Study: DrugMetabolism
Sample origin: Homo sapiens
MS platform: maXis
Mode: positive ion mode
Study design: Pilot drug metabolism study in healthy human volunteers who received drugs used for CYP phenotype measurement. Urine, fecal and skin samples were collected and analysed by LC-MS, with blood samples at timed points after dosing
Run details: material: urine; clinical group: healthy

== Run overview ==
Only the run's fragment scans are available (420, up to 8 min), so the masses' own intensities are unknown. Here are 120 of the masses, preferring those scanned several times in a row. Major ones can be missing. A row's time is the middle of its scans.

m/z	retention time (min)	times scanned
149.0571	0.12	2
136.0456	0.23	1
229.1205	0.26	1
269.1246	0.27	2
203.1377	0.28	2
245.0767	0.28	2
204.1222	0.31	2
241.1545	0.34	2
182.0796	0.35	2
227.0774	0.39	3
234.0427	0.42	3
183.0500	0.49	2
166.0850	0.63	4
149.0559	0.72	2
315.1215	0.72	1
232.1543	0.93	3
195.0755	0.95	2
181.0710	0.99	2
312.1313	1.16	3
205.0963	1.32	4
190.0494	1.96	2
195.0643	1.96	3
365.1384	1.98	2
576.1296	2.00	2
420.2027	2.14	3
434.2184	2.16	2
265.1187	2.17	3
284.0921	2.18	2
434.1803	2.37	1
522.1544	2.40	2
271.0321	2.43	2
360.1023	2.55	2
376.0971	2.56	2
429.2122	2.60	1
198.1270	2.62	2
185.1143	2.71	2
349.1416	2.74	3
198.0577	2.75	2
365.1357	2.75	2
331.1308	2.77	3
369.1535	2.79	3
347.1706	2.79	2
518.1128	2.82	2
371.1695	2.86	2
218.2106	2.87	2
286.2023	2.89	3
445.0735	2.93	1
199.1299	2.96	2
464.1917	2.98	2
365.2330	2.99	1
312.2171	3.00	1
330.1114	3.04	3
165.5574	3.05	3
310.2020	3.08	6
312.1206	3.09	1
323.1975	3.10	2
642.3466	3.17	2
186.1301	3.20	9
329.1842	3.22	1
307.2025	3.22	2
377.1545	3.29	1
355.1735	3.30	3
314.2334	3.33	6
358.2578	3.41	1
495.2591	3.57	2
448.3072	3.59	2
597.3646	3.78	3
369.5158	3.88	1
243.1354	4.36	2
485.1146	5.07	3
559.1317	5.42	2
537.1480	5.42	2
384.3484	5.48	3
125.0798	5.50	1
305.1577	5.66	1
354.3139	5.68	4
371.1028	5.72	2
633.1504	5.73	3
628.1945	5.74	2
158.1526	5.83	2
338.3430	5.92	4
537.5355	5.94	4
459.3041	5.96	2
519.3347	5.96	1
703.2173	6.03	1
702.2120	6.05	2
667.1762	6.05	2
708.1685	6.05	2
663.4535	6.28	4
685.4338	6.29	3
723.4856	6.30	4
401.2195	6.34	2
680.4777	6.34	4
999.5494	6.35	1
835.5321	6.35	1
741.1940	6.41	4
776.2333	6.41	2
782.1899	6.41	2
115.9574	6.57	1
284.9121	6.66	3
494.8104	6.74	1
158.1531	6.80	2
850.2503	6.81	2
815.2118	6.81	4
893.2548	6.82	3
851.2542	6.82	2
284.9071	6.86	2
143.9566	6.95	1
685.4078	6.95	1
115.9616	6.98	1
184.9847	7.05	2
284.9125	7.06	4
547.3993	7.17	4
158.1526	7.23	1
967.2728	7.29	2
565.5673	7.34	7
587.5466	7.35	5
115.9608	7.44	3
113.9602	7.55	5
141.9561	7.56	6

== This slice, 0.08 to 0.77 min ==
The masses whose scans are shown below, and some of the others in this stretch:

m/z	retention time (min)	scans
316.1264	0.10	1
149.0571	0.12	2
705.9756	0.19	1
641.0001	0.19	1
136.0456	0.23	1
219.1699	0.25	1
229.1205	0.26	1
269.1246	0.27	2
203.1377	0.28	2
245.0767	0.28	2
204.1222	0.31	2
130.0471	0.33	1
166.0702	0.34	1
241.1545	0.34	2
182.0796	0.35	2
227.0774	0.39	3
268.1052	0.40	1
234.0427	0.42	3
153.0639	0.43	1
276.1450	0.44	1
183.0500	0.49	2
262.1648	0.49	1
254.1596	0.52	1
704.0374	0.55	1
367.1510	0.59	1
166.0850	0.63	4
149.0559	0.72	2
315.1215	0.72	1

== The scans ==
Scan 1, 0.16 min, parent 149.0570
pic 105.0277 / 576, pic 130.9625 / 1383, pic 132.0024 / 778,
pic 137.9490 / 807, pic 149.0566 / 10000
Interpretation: Tentative composition C7H10NaO2+. This scan alone may not settle the call.

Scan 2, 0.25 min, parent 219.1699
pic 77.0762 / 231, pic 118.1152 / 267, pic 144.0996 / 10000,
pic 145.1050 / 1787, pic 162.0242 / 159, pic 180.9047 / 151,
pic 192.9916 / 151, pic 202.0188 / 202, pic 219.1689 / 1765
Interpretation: Formula candidates: C10H23N2O3+ 0.11. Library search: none.

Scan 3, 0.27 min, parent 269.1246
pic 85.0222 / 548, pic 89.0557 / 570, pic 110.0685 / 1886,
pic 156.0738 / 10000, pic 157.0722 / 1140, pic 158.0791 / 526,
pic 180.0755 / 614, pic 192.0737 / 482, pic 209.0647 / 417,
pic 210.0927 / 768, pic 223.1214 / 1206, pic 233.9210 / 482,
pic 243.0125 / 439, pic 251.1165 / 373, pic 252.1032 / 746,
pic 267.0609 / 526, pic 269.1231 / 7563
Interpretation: Tentative composition C11H17N4O4+. This scan alone may not settle the call.

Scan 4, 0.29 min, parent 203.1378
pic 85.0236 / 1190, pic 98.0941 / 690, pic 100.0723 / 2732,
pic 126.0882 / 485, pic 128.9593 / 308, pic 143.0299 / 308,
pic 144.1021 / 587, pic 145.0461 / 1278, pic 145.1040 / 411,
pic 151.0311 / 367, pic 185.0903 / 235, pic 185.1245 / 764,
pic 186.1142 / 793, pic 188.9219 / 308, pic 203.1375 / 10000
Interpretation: C9H19N2O3+; most likely C9H18N2O3 as [M+H]+. No structure assigned.

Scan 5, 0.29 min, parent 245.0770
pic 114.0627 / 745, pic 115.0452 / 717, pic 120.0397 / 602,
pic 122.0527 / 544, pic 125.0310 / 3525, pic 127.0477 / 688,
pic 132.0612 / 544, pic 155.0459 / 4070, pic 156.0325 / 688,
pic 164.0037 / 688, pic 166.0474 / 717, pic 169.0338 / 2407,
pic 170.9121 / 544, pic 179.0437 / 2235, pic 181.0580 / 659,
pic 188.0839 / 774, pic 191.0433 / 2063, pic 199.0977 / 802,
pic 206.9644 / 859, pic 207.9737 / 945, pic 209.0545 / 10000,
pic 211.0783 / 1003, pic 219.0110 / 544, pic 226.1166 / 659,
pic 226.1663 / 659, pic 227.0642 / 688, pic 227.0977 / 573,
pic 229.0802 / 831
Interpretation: Tentatively Pseudouridine, O=c1[nH]cc(C2OC(CO)C(O)C2O)c(=O)[nH]1 (C9H12N2O6, [M+H]+).
Peaks: 155.0459 C6H7N2O3+ (C3H6O3 lost); 166.0474 C8H8NO3+ (CH5NO3 lost); 179.0437 C8H7N2O3+; 191.0433 C9H7N2O3+ (3 H2O lost); 209.0545 C9H9N2O4+ (2 H2O lost); 227.0642 C9H11N2O5+ (H2O lost)
Ranked candidates for C9H12N2O6 [M+H]+: Pseudouridine, O=c1[nH]cc(C2OC(CO)C(O)C2O)c(=O)[nH]1 (56%); 5-(3,4,5-trihydroxyoxan-2-yl)-1H-pyrimidine-2,4-dione, O=c1[nH]cc(C2OCC(O)C(O)C2O)c(=O)[nH]1 (16%); NC(=O)c1coc(C2OC(CO)C(O)C2O)n1 (4%); something else (24%)

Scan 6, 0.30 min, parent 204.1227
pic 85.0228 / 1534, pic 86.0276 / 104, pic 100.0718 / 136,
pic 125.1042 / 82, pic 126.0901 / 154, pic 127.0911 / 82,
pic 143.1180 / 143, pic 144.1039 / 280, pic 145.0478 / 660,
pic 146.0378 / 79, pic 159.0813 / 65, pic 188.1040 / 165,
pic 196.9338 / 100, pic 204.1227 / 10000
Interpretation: Ion formula C9H18NO4+; adduct and structure open.

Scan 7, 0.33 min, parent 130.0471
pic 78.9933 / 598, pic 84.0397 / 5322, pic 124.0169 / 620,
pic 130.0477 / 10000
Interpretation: Ion formula C3H9NNaO3+; adduct and structure open. This scan alone may not settle the call.

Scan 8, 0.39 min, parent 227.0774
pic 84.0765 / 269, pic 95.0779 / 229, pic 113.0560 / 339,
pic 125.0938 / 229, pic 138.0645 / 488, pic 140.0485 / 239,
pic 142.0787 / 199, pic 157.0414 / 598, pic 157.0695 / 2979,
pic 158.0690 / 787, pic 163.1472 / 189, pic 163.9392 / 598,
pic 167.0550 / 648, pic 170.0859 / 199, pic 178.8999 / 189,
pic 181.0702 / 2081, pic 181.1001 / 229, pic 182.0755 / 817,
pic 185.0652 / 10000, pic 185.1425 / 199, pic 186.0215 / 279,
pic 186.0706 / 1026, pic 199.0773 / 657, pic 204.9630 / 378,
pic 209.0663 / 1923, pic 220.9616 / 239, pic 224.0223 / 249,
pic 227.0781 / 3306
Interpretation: C8H11N4O4+; most likely C8H10N4O4 as [M+H]+. No structure assigned. This scan alone may not settle the call.
Peaks: 138.0645 C6H8N3O+ (C2H3NO3 lost); 167.0550 C6H7N4O2+ (C2H4O2 lost); 181.0702 C7H9N4O2+ (CH2O2 lost); 185.0652 C6H9N4O3+ (C2H2O lost); 209.0663 C8H9N4O3+ (H2O lost); 227.0781 C8H11N4O4+ (precursor)
Ranked candidates for C8H10N4O4 [M+H]+: 5-Acetylamino-6-formylamino-3-methyluracil, CC(=O)Nc1c(NC=O)[nH]c(=O)n(C)c1=O (37%); CC(=O)Nc1c(NC=O)c(=O)[nH]c(=O)n1C (in silico) (3%); something else (60%)

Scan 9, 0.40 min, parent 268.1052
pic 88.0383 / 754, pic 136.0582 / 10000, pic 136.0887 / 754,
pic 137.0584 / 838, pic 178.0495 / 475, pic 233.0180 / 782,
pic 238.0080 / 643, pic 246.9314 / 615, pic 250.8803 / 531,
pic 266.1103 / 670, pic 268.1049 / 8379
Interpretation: Tentatively Adenosine, Nc1ncnc2c1ncn2C1OC(CO)C(O)C1O or a related isomer (C10H13N5O4, [M+H]+). This scan alone may not settle the call.
Peaks: 88.0383 C3H6NO2+ (C7H8N4O2 lost); 268.1049 C10H14N5O4+ (precursor)
Ranked candidates for C10H13N5O4 [M+H]+: Adenosine, Nc1ncnc2c1ncn2C1OC(CO)C(O)C1O (39%); something else (61%)

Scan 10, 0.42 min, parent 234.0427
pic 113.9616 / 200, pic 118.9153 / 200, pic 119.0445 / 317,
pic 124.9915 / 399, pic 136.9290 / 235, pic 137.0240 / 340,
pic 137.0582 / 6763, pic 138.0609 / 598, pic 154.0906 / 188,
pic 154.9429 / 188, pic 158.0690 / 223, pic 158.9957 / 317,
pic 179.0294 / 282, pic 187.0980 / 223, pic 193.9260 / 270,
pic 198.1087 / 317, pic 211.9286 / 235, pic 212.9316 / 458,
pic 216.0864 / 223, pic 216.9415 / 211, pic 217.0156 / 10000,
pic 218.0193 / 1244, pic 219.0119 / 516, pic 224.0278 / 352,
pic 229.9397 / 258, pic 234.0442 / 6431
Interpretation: Ion formula C8H12NO5S+; adduct and structure open. This scan alone may not settle the call.
Peaks: 137.0582 C8H9O2+ (H3NO3S lost); 217.0156 C8H9O5S+ (NH3 lost); 234.0442 C8H12NO5S+ (precursor)

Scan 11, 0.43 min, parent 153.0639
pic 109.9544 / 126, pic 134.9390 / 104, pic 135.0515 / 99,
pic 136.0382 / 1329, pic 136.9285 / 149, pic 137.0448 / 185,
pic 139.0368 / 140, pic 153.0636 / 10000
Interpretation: Tentatively N1-Methyl-4-pyridone-3-carboxamide, Cn1ccc(=O)c(C(N)=O)c1 (C7H8N2O2, [M+H]+). This scan alone may not settle the call.
Peaks: 136.0382 C7H6NO2+ (NH3 lost); 153.0636 C7H9N2O2+ (precursor)
Ranked candidates for C7H8N2O2 [M+H]+: N1-Methyl-4-pyridone-3-carboxamide, Cn1ccc(=O)c(C(N)=O)c1 (69%); something else (31%)

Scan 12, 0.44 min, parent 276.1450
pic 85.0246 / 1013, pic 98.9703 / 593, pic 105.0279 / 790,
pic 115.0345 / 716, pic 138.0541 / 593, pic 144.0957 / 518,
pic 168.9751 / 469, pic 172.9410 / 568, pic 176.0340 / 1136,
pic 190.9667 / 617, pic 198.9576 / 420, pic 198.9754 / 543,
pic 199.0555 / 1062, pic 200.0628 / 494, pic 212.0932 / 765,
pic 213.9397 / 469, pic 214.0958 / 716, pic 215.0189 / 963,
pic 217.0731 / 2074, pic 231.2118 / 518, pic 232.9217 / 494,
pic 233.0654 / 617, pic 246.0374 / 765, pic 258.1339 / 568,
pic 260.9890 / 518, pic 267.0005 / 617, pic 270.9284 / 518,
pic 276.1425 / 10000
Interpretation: Tentative composition C12H22NO6+. This scan alone may not settle the call.

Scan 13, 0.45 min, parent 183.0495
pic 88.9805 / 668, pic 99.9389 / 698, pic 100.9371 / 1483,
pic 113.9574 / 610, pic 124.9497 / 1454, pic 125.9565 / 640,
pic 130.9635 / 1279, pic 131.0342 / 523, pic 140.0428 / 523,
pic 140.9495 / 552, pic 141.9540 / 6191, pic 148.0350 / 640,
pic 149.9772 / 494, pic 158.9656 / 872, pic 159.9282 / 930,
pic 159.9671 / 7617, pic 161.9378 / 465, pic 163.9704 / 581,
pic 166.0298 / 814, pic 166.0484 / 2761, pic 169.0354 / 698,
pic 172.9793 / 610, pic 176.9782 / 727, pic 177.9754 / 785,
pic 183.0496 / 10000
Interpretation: Tentative composition C6H7N4O3+. This scan alone may not settle the call. Some main peaks are unassigned, so the spectrum may be mixed.

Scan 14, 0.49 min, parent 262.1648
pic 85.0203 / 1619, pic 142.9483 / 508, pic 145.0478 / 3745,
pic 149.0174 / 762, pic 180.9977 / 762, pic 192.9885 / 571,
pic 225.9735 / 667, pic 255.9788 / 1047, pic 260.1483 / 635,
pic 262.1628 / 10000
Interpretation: Tentative composition C12H24NO5+. This scan alone may not settle the call.

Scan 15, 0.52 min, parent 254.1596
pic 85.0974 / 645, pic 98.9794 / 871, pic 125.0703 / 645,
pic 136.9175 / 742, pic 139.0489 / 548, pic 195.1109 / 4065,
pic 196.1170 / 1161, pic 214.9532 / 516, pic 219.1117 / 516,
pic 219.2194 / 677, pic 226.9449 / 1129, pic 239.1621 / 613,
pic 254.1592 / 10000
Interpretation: Ion formula C11H20N5O2+; adduct and structure open. This scan alone may not settle the call.

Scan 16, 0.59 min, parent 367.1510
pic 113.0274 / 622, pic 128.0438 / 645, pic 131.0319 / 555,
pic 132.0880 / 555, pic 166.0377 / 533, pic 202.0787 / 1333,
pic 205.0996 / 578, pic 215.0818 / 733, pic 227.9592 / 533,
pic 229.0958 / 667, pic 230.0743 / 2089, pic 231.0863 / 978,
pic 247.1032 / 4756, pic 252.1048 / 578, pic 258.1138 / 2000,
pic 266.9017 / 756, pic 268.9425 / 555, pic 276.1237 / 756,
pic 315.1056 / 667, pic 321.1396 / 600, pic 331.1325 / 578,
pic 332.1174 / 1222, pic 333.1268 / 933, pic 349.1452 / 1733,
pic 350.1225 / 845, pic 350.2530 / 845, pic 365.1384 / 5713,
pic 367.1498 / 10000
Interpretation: Ion formula C17H23N2O7+; adduct and structure open. This scan alone may not settle the call.

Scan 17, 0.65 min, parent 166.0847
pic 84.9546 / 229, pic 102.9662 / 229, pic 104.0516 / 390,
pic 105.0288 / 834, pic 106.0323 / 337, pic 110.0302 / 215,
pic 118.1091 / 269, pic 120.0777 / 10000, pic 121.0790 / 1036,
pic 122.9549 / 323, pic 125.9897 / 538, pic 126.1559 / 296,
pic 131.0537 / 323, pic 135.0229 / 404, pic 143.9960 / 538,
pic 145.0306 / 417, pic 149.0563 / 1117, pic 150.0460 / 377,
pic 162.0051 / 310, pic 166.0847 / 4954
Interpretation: Tentative composition C9H12NO2+. This scan alone may not settle the call.

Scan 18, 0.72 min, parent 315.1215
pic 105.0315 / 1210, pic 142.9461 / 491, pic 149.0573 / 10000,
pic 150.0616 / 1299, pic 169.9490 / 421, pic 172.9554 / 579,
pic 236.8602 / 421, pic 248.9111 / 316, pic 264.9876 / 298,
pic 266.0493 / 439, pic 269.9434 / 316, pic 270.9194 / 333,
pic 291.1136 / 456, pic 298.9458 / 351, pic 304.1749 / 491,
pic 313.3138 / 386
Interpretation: Likely Diethylene glycol dibenzoate, O=C(OCCOCCOC(=O)c1ccccc1)c1ccccc1 (C18H18O5, [M+H]+). This scan alone may not settle the call.
Peaks: 105.0315 C7H5O+ benzoyl; 149.0573 C9H9O2+ (C9H10O3 lost)
Ranked candidates for C18H18O5 [M+H]+: Diethylene glycol dibenzoate, O=C(OCCOCCOC(=O)c1ccccc1)c1ccccc1 (83%); something else (17%)

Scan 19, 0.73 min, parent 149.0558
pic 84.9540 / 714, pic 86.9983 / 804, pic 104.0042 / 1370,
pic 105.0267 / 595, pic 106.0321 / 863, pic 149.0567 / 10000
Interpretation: Tentative composition C7H10NaO2+. This scan alone may not settle the call.

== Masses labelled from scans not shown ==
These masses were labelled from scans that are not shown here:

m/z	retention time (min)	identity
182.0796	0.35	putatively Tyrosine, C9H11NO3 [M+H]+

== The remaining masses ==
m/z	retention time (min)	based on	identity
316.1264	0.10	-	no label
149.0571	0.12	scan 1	tentatively C7H10NaO2+
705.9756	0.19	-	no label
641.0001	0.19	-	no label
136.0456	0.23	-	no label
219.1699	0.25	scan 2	no label
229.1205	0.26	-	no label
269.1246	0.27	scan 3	tentatively C11H17N4O4+
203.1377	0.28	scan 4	probably C9H18N2O3 [M+H]+
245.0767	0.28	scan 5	tentatively Pseudouridine, C9H12N2O6 [M+H]+
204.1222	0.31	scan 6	probably C9H18NO4+
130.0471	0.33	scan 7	probably C3H9NNaO3+
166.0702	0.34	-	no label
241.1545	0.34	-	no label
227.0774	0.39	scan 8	probably C8H10N4O4 [M+H]+
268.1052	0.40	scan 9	tentatively Adenosine or an isomer, C10H13N5O4 [M+H]+
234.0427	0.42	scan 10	probably C8H12NO5S+
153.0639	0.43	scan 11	tentatively N1-Methyl-4-pyridone-3-carboxamide, C7H8N2O2 [M+H]+
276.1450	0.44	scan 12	tentatively C12H22NO6+
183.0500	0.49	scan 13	tentatively C6H7N4O3+ (the spectrum may be mixed)
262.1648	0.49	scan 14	tentatively C12H24NO5+
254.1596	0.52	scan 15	probably C11H20N5O2+
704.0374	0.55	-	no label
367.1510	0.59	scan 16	probably C17H23N2O7+
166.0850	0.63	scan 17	tentatively C9H12NO2+
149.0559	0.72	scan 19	tentatively C7H10NaO2+
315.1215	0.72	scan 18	likely Diethylene glycol dibenzoate, C18H18O5 [M+H]+, usually a lab contaminant